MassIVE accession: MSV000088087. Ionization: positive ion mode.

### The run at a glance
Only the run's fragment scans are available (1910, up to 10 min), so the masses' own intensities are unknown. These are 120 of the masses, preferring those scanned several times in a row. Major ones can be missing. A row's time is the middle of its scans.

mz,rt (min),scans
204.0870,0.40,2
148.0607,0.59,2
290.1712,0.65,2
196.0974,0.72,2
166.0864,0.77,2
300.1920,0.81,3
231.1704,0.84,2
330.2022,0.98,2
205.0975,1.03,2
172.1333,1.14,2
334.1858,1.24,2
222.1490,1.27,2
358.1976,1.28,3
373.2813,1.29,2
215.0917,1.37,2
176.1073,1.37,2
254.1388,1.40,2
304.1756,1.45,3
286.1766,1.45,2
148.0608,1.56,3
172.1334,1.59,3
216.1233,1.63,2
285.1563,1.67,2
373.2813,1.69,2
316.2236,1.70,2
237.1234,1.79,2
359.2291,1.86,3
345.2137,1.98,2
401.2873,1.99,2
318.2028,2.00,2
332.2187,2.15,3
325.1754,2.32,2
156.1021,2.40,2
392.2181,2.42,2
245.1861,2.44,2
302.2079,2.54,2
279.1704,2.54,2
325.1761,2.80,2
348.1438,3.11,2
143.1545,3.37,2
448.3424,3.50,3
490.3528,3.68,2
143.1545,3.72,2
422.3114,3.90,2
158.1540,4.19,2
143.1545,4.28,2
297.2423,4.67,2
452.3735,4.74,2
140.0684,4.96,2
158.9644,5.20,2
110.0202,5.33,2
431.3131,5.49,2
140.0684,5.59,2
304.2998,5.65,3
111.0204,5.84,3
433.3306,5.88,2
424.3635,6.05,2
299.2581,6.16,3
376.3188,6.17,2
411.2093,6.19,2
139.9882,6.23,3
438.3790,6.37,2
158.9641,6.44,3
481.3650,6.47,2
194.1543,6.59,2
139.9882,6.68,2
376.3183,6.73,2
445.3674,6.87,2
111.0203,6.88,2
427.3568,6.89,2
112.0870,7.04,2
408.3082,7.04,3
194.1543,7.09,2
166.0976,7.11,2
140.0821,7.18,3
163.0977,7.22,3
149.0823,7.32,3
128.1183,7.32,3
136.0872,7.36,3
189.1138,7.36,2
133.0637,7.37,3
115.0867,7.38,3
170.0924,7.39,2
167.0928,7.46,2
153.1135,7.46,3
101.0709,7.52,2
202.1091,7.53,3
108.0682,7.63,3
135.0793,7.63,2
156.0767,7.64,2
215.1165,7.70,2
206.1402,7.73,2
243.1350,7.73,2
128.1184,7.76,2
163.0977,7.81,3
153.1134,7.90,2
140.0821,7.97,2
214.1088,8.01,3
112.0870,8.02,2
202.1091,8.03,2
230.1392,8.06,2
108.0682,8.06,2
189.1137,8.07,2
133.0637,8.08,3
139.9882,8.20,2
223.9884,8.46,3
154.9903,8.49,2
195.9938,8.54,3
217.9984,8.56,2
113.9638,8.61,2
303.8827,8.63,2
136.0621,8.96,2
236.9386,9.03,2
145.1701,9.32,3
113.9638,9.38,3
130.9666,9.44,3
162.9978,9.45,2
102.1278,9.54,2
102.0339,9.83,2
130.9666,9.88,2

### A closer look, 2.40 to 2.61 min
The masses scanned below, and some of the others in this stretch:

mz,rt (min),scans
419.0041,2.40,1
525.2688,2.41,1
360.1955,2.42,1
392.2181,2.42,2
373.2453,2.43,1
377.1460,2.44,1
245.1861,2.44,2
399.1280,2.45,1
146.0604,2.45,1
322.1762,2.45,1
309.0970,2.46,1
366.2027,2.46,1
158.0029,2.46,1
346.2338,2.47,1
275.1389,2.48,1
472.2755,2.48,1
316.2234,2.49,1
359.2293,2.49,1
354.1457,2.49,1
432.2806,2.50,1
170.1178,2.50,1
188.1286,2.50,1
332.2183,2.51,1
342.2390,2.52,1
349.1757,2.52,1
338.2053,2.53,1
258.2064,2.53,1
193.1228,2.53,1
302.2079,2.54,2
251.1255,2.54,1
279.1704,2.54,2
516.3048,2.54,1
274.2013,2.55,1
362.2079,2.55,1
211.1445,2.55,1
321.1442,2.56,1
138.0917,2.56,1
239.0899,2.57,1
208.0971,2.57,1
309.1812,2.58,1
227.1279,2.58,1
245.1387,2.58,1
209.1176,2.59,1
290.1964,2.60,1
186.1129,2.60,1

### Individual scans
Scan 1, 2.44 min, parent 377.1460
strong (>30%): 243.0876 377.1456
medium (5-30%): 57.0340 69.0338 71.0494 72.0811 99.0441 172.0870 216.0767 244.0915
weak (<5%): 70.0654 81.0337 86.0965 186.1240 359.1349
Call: [M+H]+, C17H20N4O6, Cc1cc2nc3c(=O)[nH]c(=O)nc-3n(CC(O)C(O)C(O)CO)c2cc1C, Riboflavin [level 2]. Class: Pteridines and derivatives.
Assigned peaks: 57.0340 C3H5O+ | 69.0338 C4H5O+ | 71.0494 C4H7O+ | 81.0337 C5H5O+ | 99.0441 C5H7O2+ | 172.0870 C10H10N3+ | 216.0767 C11H10N3O2+ (C6H11NO4 lost) | 243.0876 C12H11N4O2+ (C5H10O4 lost) | 359.1349 C17H19N4O5+ (H2O lost) | 377.1456 precursor

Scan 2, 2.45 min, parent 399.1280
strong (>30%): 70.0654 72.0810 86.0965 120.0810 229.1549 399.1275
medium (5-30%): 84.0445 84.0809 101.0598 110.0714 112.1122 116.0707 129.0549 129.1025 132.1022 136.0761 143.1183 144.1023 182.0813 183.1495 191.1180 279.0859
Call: Elutes with scan 1, and the two masses fit one molecule, C17H20N4O6, as [M+H]+ there and [M+Na]+ here. Tentatively Riboflavin, Cc1cc2nc3c(=O)[nH]c(=O)nc-3n(CC(O)C(O)C(O)CO)c2cc1C (C17H20N4O6, [M+Na]+). (p = 0.59). Likely class: Pteridines and derivatives. This ion alone may not settle the call.
Assigned peaks: 70.0654 C4H8N+ | 72.0810 C4H10N+ | 84.0445 C4H6NO+ | 84.0809 C5H10N+ | 86.0965 C5H12N+ | 101.0598 C5H9O2+ | 110.0714 C5H8N3+ | 112.1122 C7H14N+ | 116.0707 C5H10NO2+ | 120.0810 C8H10N+ | 129.0549 C6H9O3+ | 129.1025 C6H13N2O+ | 132.1022 C6H14NO2+ | 136.0761 C8H10NO+ | 143.1183 C7H15N2O+ | 144.1023 C7H14NO2+ | 182.0813 C9H12NO3+ | 191.1180 C11H15N2O+ | 399.1275 precursor

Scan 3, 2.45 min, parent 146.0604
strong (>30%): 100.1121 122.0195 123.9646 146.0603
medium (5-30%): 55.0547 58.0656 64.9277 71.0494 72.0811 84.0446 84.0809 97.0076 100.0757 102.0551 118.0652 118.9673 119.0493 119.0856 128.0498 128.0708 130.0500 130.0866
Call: Ion formula C9H8NO+; adduct and structure open. A better scan would help confirm this. Much of the strong signal is not assigned to this ion.

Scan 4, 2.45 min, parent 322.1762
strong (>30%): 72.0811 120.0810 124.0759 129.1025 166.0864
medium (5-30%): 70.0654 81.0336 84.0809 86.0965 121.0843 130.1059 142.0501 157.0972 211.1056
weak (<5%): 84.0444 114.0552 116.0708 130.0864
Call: Likely formula C16H23N3O4 ([M+H]+, ion C16H24N3O4+). (p = 0.99).
Assigned peaks: 70.0654 C4H8N+ | 72.0811 C4H10N+ | 81.0336 C5H5O+ | 84.0444 C4H6NO+ | 84.0809 C5H10N+ | 86.0965 C5H12N+ | 114.0552 C5H8NO2+ | 116.0708 C5H10NO2+ | 120.0810 C8H10N+ | 124.0759 C7H10NO+ (C9H14N2O3 lost) | 129.1025 C6H13N2O+ (C10H11NO3 lost) | 130.0864 C6H12NO2+ (C10H12N2O2 lost) | 142.0501 C6H8NO3+ (C10H16N2O lost) | 157.0972 C7H13N2O2+ (C9H11NO2 lost) | 166.0864 C9H12NO2+ (C7H12N2O2 lost)

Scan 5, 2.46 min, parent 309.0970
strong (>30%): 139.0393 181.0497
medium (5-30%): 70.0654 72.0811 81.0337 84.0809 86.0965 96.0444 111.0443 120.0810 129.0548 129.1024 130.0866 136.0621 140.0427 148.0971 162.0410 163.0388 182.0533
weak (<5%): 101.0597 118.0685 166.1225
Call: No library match. Formula: undetermined. Low-mass fragments fit 162.0410 C6H4N5O+, 148.0971 C6H14NO3+, 139.0393 C7H7O3+, 136.0621 C5H6N5+, 130.0866 C6H12NO2+, 129.1024 C6H13N2O+, 129.0548 C6H9O3+, 120.0810 C8H10N+, 111.0443 C6H7O2+, 96.0444 C5H6NO+, 86.0965 C5H12N+, 84.0809 C5H10N+, 81.0337 C5H5O+, 72.0811 C4H10N+, 70.0654 C4H8N+. Often a marker: 136.0621 (protonated adenine), 120.0810 (phenylalanine immonium), 86.0965 (leucine or isoleucine immonium); isomers are possible.

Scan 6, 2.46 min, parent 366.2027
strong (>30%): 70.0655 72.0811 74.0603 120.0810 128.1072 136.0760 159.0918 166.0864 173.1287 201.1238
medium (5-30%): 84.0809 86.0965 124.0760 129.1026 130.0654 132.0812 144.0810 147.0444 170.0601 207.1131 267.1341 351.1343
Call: Likely formula C18H27N3O5 ([M+H]+, ion C18H28N3O5+). (p = 0.99). Likely class: Polypeptides.
Assigned peaks: 70.0655 C4H8N+ | 72.0811 C4H10N+ | 74.0603 C3H8NO+ | 84.0809 C5H10N+ | 86.0965 C5H12N+ | 120.0810 C8H10N+ | 124.0760 C7H10NO+ | 128.1072 C7H14NO+ | 129.1026 C6H13N2O+ | 130.0654 C9H8N+ | 132.0812 C9H10N+ | 136.0760 C8H10NO+ | 144.0810 C10H10N+ | 147.0444 C9H7O2+ | 159.0918 C10H11N2+ | 166.0864 C9H12NO2+ | 170.0601 C11H8NO+ | 173.1287 C8H17N2O2+ (C10H11NO3 lost) | 201.1238 C9H17N2O3+ (C9H11NO2 lost) | 207.1131 C11H15N2O2+ (C7H13NO3 lost) | 267.1341 C13H19N2O4+ (C5H9NO lost)
Structure candidates for C18H27N3O5 [M+H]+, most likely first: Val-Thr-Phe, CC(C)C(N)C(=O)NC(C(=O)NC(Cc1ccccc1)C(=O)O)C(C)O: 48% | Thr-Val-Phe, CC(C)C(NC(=O)C(N)C(C)O)C(=O)NC(Cc1ccccc1)C(=O)O: 4% | something else: 48%

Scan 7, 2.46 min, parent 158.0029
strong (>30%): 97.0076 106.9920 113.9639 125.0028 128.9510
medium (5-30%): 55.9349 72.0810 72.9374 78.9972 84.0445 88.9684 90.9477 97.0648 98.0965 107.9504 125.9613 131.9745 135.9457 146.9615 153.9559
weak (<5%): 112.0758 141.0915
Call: Probably not a sample metabolite as such: iron adduct ion, FeC5H10O2+. A better scan would help confirm this. (p = 0.95)

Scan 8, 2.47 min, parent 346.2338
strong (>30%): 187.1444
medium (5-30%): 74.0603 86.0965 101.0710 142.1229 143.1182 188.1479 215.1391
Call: Likely formula C16H31N3O5 ([M+H]+, ion C16H32N3O5+). (p = 0.98). Likely class: Polypeptides.
Assigned peaks: 74.0603 C3H8NO+ | 86.0965 C5H12N+ | 101.0710 C4H9N2O+ | 142.1229 C8H16NO+ | 143.1182 C7H15N2O+ | 187.1444 C9H19N2O2+ (C7H13NO3 lost) | 215.1391 C10H19N2O3+ (C6H13NO2 lost)
Structure candidates for C16H31N3O5 [M+H]+, most likely first: Thr-Ile-Ile, CCC(C)C(NC(=O)C(NC(=O)C(N)C(C)O)C(C)CC)C(=O)O: 13% | Thr-Ile-Leu, CCC(C)C(NC(=O)C(N)C(C)O)C(=O)NC(CC(C)C)C(=O)O: 7% | Thr-Leu-Ile, CCC(C)C(NC(=O)C(CC(C)C)NC(=O)C(N)C(C)O)C(=O)O: 5% | something else: 75%

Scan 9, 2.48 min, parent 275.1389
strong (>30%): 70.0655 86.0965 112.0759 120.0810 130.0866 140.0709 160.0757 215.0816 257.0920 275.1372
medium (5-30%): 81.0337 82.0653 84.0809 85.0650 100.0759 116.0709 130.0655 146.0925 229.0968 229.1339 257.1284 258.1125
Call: Likely formula C15H18N2O3 ([M+H]+, ion C15H19N2O3+). (p = 0.82).
Assigned peaks: 70.0655 C4H8N+ | 81.0337 C5H5O+ (C10H14N2O2 lost) | 82.0653 C5H8N+ (C10H11NO3 lost) | 84.0809 C5H10N+ (C10H9NO3 lost) | 85.0650 C5H9O+ (C10H10N2O2 lost) | 86.0965 C5H12N+ (C10H7NO3 lost) | 100.0759 C5H10NO+ (C10H9NO2 lost) | 112.0759 C6H10NO+ (C9H9NO2 lost) | 116.0709 C5H10NO2+ (C10H9NO lost) | 120.0810 C8H10N+ (C7H9NO3 lost) | 130.0655 C9H8N+ (C6H11NO3 lost) | 130.0866 C6H12NO2+ (C9H7NO lost) | 140.0709 C7H10NO2+ (C8H9NO lost) | 160.0757 C10H10NO+ (C5H9NO2 lost) | 215.0816 C12H11N2O2+ (C3H8O lost) | 229.0968 C13H13N2O2+ (C2H6O lost) | 229.1339 C14H17N2O+ (CH2O2 lost) | 257.1284 C15H17N2O2+ (H2O lost) | 258.1125 C15H16NO3+ (NH3 lost) | 275.1372 precursor

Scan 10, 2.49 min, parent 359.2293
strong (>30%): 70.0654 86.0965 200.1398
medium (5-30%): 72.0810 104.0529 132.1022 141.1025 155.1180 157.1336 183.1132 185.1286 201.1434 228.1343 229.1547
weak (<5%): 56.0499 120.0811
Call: [M+H]+ of C16H30N4O5; a weak lead is Asn-Leu-Ile, CCC(C)C(NC(=O)C(CC(C)C)NC(=O)C(N)CC(N)=O)C(=O)O or something close to it. (p = 0.52). Likely class: Polypeptides.
Assigned peaks: 56.0499 C3H6N+ | 70.0654 C4H8N+ | 72.0810 C4H10N+ | 86.0965 C5H12N+ | 120.0811 C8H10N+ | 132.1022 C6H14NO2+ | 141.1025 C7H13N2O+ | 155.1180 C8H15N2O+ | 157.1336 C8H17N2O+ | 183.1132 C9H15N2O2+ (C7H16N2O3 lost) | 185.1286 C9H17N2O2+ (C7H14N2O3 lost) | 200.1398 C9H18N3O2+ (C7H13NO3 lost) | 228.1343 C10H18N3O3+ (C6H13NO2 lost) | 229.1547 C11H21N2O3+ (C5H10N2O2 lost)

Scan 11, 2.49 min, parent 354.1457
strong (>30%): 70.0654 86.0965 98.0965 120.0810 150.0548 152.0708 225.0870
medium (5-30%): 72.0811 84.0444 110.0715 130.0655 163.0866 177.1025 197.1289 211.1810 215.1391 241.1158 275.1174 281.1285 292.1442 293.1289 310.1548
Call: Likely formula C19H19N3O4 ([M+H]+, ion C19H20N3O4+). A better scan would help confirm this. (p = 0.75).
Assigned peaks: 70.0654 C4H8N+ | 72.0811 C4H10N+ | 84.0444 C4H6NO+ | 86.0965 C5H12N+ | 98.0965 C6H12N+ | 110.0715 C5H8N3+ | 120.0810 C8H10N+ | 130.0655 C9H8N+ | 150.0548 C8H8NO2+ | 152.0708 C8H10NO2+ | 163.0866 C9H11N2O+ (C10H9NO3 lost) | 177.1025 C10H13N2O+ (C9H7NO3 lost) | 225.0870 C10H13N2O4+ (C9H7N lost) | 275.1174 C18H15N2O+ (CH5NO3 lost) | 281.1285 C17H17N2O2+ (C2H3NO2 lost) | 292.1442 C18H18N3O+ (CH2O3 lost) | 293.1289 C18H17N2O2+ (CH3NO2 lost) | 310.1548 C18H20N3O2+ (CO2 lost)
Structure candidates for C19H19N3O4 [M+H]+, most likely first: Cc1ncc(CO)c(C2NC(C(=O)O)Cc3c2[nH]c2ccccc32)c1O: 33% | Cc1ncc(CO)c(C=NC(Cc2c[nH]c3ccccc23)C(=O)O)c1O: 7% | something else: 60%

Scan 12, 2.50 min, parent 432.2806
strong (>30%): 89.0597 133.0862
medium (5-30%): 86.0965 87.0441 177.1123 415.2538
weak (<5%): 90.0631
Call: [M+NH4]+ of C18H38O10, probably Nonaethylene glycol, OCCOCCOCCOCCOCCOCCOCCOCCOCCO. (p = 0.87). Likely class: Organooxygen compounds.
Assigned peaks: 87.0441 C4H7O2+ | 89.0597 C4H9O2+ | 133.0862 C6H13O3+ | 177.1123 C8H17O4+ | 415.2538 C18H39O10+ (NH3 lost)
Structure candidates for C18H38O10 [M+NH4]+, most likely first: Nonaethylene glycol, OCCOCCOCCOCCOCCOCCOCCOCCOCCO: 87% | something else: 13%

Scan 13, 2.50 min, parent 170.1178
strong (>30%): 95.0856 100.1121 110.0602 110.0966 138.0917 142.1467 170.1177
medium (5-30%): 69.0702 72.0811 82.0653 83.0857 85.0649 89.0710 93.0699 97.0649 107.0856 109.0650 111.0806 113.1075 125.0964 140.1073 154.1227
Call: Likely formula C9H15NO2 ([M+H]+, ion C9H16NO2+). (p = 0.81).
Assigned peaks: 69.0702 C5H9+ (C4H7NO2 lost) | 72.0811 C4H10N+ (C5H6O2 lost) | 82.0653 C5H8N+ (C4H8O2 lost) | 83.0857 C6H11+ (C3H5NO2 lost) | 85.0649 C5H9O+ (C4H7NO lost) | 93.0699 C7H9+ (C2H7NO2 lost) | 95.0856 C7H11+ (C2H5NO2 lost) | 97.0649 C6H9O+ (C3H7NO lost) | 100.1121 C6H14N+ (C3H2O2 lost) | 107.0856 C8H11+ (CH5NO2 lost) | 109.0650 C7H9O+ (C2H7NO lost) | 110.0602 C6H8NO+ (C3H8O lost) | 110.0966 C7H12N+ (C2H4O2 lost) | 111.0806 C7H11O+ (C2H5NO lost) | 125.0964 C8H13O+ (CH3NO lost) | 138.0917 C8H12NO+ (CH4O lost) | 140.1073 C8H14NO+ (CH2O lost) | 170.1177 precursor

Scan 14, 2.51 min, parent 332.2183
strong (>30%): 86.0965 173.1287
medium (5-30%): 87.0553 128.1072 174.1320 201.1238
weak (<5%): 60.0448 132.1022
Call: Likely formula C15H29N3O5 ([M+H]+, ion C15H30N3O5+). (p = 1.00). Likely class: Carboxylic acids and derivatives.
Assigned peaks: 60.0448 C2H6NO+ | 86.0965 C5H12N+ | 87.0553 C3H7N2O+ | 128.1072 C7H14NO+ | 132.1022 C6H14NO2+ | 173.1287 C8H17N2O2+ (C7H13NO3 lost) | 201.1238 C9H17N2O3+ (C6H13NO2 lost)
Structure candidates for C15H29N3O5 [M+H]+, most likely first: Ser-Ile-Ile, CCC(C)C(NC(=O)C(NC(=O)C(N)CO)C(C)CC)C(=O)O: 16% | Ser-Ile-Leu, CCC(C)C(NC(=O)C(N)CO)C(=O)NC(CC(C)C)C(=O)O: 10% | Ser-Leu-Leu, CC(C)CC(NC(=O)C(CC(C)C)NC(=O)C(N)CO)C(=O)O: 4% | Ser-Leu-Ile, CCC(C)C(NC(=O)C(CC(C)C)NC(=O)C(N)CO)C(=O)O: 4% | something else: 66%

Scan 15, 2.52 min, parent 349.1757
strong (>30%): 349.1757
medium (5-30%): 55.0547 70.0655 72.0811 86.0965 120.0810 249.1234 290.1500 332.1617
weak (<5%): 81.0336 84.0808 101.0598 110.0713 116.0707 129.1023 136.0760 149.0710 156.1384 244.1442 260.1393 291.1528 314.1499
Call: Likely formula C18H24N2O5 ([M+H]+, ion C18H25N2O5+). A better scan would help confirm this. (p = 0.75).
Assigned peaks: 55.0547 C4H7+ | 70.0655 C4H8N+ | 72.0811 C4H10N+ | 81.0336 C5H5O+ | 84.0808 C5H10N+ | 86.0965 C5H12N+ | 101.0598 C5H9O2+ | 116.0707 C5H10NO2+ | 120.0810 C8H10N+ | 129.1023 C6H13N2O+ | 136.0760 C8H10NO+ | 149.0710 C8H9N2O+ | 156.1384 C9H18NO+ (C9H7NO4 lost) | 249.1234 C13H17N2O3+ (C5H8O2 lost) | 349.1757 precursor

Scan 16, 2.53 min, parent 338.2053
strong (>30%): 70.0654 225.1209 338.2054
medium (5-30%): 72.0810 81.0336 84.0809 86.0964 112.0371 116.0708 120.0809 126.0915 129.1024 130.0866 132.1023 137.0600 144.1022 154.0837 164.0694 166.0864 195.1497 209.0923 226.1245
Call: Likely formula C15H29N3O4 ([M+Na]+, ion C15H29N3NaO4+). (p = 0.81).
Assigned peaks: 70.0654 C4H8N+ | 72.0810 C4H10N+ | 81.0336 C5H5O+ | 84.0809 C5H10N+ | 86.0964 C5H12N+ | 112.0371 C3H7NNaO2+ | 116.0708 C5H10NO2+ | 120.0809 C8H10N+ | 126.0915 C7H12NO+ | 129.1024 C6H13N2O+ | 130.0866 C6H12NO2+ | 132.1023 C6H14NO2+ | 137.0600 C8H9O2+ | 144.1022 C7H14NO2+ (C8H15N2NaO2 lost) | 154.0837 C6H13NNaO2+ (C9H16N2O2 lost) | 166.0864 C9H12NO2+ | 195.1497 C11H19N2O+ (C4H10NNaO3 lost) | 225.1209 C9H18N2NaO3+ (C6H11NO lost) | 338.2054 precursor

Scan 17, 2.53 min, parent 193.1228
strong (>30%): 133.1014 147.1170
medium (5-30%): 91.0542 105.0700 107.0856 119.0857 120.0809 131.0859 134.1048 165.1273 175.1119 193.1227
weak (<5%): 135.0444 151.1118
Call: [M+H-H2O]+ of C12H18O3, probably Jasmonic acid, CCC=CCC1C(=O)CCC1CC(=O)O. (p = 0.75).
Assigned peaks: 91.0542 C7H7+ (C5H10O2 lost) | 105.0700 C8H9+ (C4H8O2 lost) | 107.0856 C8H11+ (C4H6O2 lost) | 119.0857 C9H11+ (C3H6O2 lost) | 131.0859 C10H11+ (C2H6O2 lost) | 133.1014 C10H13+ (C2H4O2 lost) | 135.0444 C8H7O2+ (C4H10 lost) | 147.1170 C11H15+ (CH2O2 lost) | 151.1118 C10H15O+ (C2H2O lost) | 165.1273 C11H17O+ (CO lost) | 175.1119 C12H15O+ (H2O lost) | 193.1227 precursor
Structure candidates for C12H18O3 [M+H-H2O]+, most likely first: Jasmonic acid, CCC=CCC1C(=O)CCC1CC(=O)O: 75% | something else: 25%

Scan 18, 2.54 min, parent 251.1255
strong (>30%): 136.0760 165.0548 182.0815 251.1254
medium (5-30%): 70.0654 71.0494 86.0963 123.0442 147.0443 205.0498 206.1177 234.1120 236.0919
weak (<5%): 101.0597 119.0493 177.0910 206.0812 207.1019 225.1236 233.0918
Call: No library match. Formula: undetermined. Low-mass fragments fit 86.0963 C5H12N+, 71.0494 C4H7O+, 70.0654 C4H8N+.

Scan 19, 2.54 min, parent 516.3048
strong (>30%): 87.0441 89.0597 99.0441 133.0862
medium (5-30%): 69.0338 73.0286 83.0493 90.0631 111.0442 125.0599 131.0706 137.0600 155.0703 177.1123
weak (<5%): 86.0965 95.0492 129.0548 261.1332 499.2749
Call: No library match. Formula: undetermined. Low-mass fragments fit 155.0703 C8H11O3+, 137.0600 C8H9O2+, 133.0862 C6H13O3+, 131.0706 C6H11O3+, 125.0599 C7H9O2+, 111.0442 C6H7O2+, 99.0441 C5H7O2+, 89.0597 C4H9O2+, 87.0441 C4H7O2+, 83.0493 C5H7O+, 73.0286 C3H5O2+, 69.0338 C4H5O+. Often a marker: 133.0862 (polyethylene glycol unit), 89.0597 (polyethylene glycol unit); isomers are possible.

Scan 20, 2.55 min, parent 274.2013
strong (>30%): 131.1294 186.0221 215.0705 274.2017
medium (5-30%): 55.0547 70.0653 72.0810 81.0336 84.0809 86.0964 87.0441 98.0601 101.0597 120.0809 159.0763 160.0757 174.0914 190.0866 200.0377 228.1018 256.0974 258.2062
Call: Best ion formula, uncertain: C14H28NO4+. A better scan would help confirm this.

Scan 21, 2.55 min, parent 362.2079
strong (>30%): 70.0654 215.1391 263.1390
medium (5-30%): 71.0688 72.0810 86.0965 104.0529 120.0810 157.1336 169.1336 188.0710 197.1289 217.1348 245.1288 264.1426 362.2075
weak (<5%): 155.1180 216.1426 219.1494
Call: Likely formula C19H27N3O4 ([M+H]+, ion C19H28N3O4+). (p = 0.80).
Assigned peaks: 70.0654 C4H8N+ | 72.0810 C4H10N+ | 86.0965 C5H12N+ | 120.0810 C8H10N+ | 155.1180 C8H15N2O+ | 157.1336 C8H17N2O+ | 169.1336 C9H17N2O+ (C10H11NO3 lost) | 188.0710 C11H10NO2+ (C8H18N2O2 lost) | 197.1289 C10H17N2O2+ (C9H11NO2 lost) | 215.1391 C10H19N2O3+ (C9H9NO lost) | 217.1348 C13H17N2O+ (C6H11NO3 lost) | 219.1494 C13H19N2O+ (C6H9NO3 lost) | 245.1288 C14H17N2O2+ (C5H11NO2 lost) | 263.1390 C14H19N2O3+ (C5H9NO lost) | 362.2075 precursor
Structure candidates for C19H27N3O4 [M+H]+, most likely first: Pro-Phe-Val, CC(C)C(NC(=O)C(Cc1ccccc1)NC(=O)C1CCCN1)C(=O)O: 9% | Phe-Pro-Val, CC(C)C(NC(=O)C1CCCN1C(=O)C(N)Cc1ccccc1)C(=O)O: 3% | something else: 88%

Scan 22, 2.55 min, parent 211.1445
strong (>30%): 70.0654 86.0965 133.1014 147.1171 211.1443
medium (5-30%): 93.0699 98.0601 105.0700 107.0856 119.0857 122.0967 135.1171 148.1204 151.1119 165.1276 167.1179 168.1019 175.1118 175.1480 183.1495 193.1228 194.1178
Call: Best ion formula, uncertain: C11H19N2O2+. (p = 0.84).
Assigned peaks: 70.0654 C4H8N+ (C7H11NO2 lost) | 86.0965 C5H12N+ (C6H7NO2 lost) | 93.0699 C7H9+ (C4H10N2O2 lost) | 98.0601 C5H8NO+ (C6H11NO lost) | 105.0700 C8H9+ (C3H10N2O2 lost) | 107.0856 C8H11+ (C3H8N2O2 lost) | 119.0857 C9H11+ (C2H8N2O2 lost) | 122.0967 C8H12N+ (C3H7NO2 lost) | 133.1014 C10H13+ (CH6N2O2 lost) | 135.1171 C10H15+ (CH4N2O2 lost) | 151.1119 C10H15O+ (CH4N2O lost) | 167.1179 C9H15N2O+ (C2H4O lost) | 168.1019 C9H14NO2+ (C2H5N lost) | 183.1495 C10H19N2O+ (CO lost) | 194.1178 C11H16NO2+ (NH3 lost) | 211.1443 precursor

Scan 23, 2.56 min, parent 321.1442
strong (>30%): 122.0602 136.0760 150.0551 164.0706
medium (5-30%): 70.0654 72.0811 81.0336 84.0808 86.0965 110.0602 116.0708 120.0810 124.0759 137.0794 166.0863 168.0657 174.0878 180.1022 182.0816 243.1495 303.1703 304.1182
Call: Best ion formula, uncertain: C16H21N2O5+. The call may need more than this one scan. (p = 0.66).
Assigned peaks: 70.0654 C4H8N+ | 72.0811 C4H10N+ | 81.0336 C5H5O+ | 84.0808 C5H10N+ | 86.0965 C5H12N+ | 110.0602 C6H8NO+ | 116.0708 C5H10NO2+ | 120.0810 C8H10N+ | 122.0602 C7H8NO+ (C9H13NO4 lost) | 124.0759 C7H10NO+ (C9H11NO4 lost) | 136.0760 C8H10NO+ (C8H11NO4 lost) | 150.0551 C8H8NO2+ (C8H13NO3 lost) | 164.0706 C9H10NO2+ (C7H11NO3 lost) | 166.0863 C9H12NO2+ (C7H9NO3 lost) | 168.0657 C8H10NO3+ (C8H11NO2 lost) | 180.1022 C10H14NO2+ (C6H7NO3 lost) | 182.0816 C9H12NO3+ (C7H9NO2 lost) | 243.1495 C15H19N2O+ (CH2O4 lost) | 304.1182 C16H18NO5+ (NH3 lost)

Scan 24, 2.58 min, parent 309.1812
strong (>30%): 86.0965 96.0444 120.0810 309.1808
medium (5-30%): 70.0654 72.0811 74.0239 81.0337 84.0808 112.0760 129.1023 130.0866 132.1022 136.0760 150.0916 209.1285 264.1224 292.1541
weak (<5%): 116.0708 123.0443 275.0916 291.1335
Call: Best ion formula, uncertain: C16H25N2O4+. (p = 0.71). Likely class: Carboxylic acids and derivatives.
Assigned peaks: 70.0654 C4H8N+ | 72.0811 C4H10N+ | 74.0239 C2H4NO2+ | 81.0337 C5H5O+ | 84.0808 C5H10N+ | 86.0965 C5H12N+ | 96.0444 C5H6NO+ | 112.0760 C6H10NO+ (C10H15NO3 lost) | 116.0708 C5H10NO2+ (C11H15NO2 lost) | 120.0810 C8H10N+ (C8H15NO4 lost) | 123.0443 C7H7O2+ (C9H18N2O2 lost) | 129.1023 C6H13N2O+ (C10H12O3 lost) | 130.0866 C6H12NO2+ (C10H13NO2 lost) | 132.1022 C6H14NO2+ (C10H11NO2 lost) | 136.0760 C8H10NO+ (C8H15NO3 lost) | 150.0916 C9H12NO+ (C7H13NO3 lost) | 209.1285 C11H17N2O2+ (C5H8O2 lost) | 264.1224 C14H18NO4+ (C2H7N lost) | 292.1541 C16H22NO4+ (NH3 lost) | 309.1808 precursor

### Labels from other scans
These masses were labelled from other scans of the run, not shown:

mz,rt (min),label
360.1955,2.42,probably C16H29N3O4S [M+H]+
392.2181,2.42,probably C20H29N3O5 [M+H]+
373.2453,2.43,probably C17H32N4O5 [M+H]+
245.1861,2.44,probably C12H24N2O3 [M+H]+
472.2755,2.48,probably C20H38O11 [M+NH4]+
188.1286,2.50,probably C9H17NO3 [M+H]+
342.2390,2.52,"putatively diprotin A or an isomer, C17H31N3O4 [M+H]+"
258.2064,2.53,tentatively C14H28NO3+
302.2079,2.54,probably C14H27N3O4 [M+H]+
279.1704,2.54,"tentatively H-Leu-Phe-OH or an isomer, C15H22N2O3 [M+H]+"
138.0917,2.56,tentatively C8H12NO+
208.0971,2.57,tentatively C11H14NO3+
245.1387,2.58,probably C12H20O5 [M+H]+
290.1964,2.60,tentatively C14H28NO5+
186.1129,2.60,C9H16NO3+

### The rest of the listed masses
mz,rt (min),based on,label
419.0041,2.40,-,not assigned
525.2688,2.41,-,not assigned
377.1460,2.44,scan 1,"putatively Riboflavin, C17H20N4O6 [M+H]+"
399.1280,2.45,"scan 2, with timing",probably [M+Na]+ of the molecule that gives 377.1460 (putatively Riboflavin)
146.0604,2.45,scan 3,probably C9H8NO+ (the spectrum may be mixed)
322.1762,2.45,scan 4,probably C16H23N3O4 [M+H]+
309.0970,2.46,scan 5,not assigned
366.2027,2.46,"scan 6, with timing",probably [M+NH4]+ of the molecule that gives 349.1757 (C18H24N2O5)
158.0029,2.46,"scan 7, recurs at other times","probably an iron adduct ion (perhaps background, or a peak's tail)"
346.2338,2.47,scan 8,probably C16H31N3O5 [M+H]+
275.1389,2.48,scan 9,probably C15H18N2O3 [M+H]+
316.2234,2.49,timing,probably [M+H]+ of the molecule that gives 338.2053 (C15H29N3O4)
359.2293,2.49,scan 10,"tentatively Asn-Leu-Ile or an isomer, C16H30N4O5 [M+H]+"
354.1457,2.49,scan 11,probably C19H19N3O4 [M+H]+
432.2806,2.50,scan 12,"likely Nonaethylene glycol, C18H38O10 [M+NH4]+, usually a lab contaminant"
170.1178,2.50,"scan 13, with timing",probably [M+H-H2O]+ of the molecule that gives 188.1286 (C9H17NO3)
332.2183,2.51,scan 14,probably C15H29N3O5 [M+H]+
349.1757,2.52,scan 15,probably C18H24N2O5 [M+H]+
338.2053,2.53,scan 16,probably C15H29N3O4 [M+Na]+
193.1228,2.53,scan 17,"likely Jasmonic acid, C12H18O3 [M+H-H2O]+"
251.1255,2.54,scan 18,not assigned
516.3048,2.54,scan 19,not assigned
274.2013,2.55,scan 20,tentatively C14H28NO4+
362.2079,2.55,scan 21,probably C19H27N3O4 [M+H]+
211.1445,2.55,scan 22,tentatively C11H19N2O2+
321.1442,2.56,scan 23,tentatively C16H21N2O5+
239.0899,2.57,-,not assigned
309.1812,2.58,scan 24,tentatively C16H25N2O4+
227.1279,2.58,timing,probably [M+H-H2O]+ of the molecule that gives 245.1387 (C12H20O5)
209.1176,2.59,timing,probably [M+H-2H2O]+ of the molecule that gives 245.1387 (C12H20O5)

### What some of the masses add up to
- At 2.44 min, 2 masses probably come from one molecule, putatively Riboflavin (C17H20N4O6): 377.1460 [M+H]+ and 399.1280 [M+Na]+.
- At 2.50 min, 2 masses probably come from one molecule, C9H17NO3: 188.1286 [M+H]+ and 170.1178 [M+H-H2O]+.
- At 2.52 min, 2 masses probably come from one molecule, C18H24N2O5: 349.1757 [M+H]+ and 366.2027 [M+NH4]+.
- At 2.53 min, 2 masses probably come from one molecule, C15H29N3O4: 338.2053 [M+Na]+ and 316.2234 [M+H]+.
- At 2.58 min, 3 masses probably come from one molecule, C12H20O5: 245.1387 [M+H]+, 227.1279 [M+H-H2O]+ and 209.1176 [M+H-2H2O]+.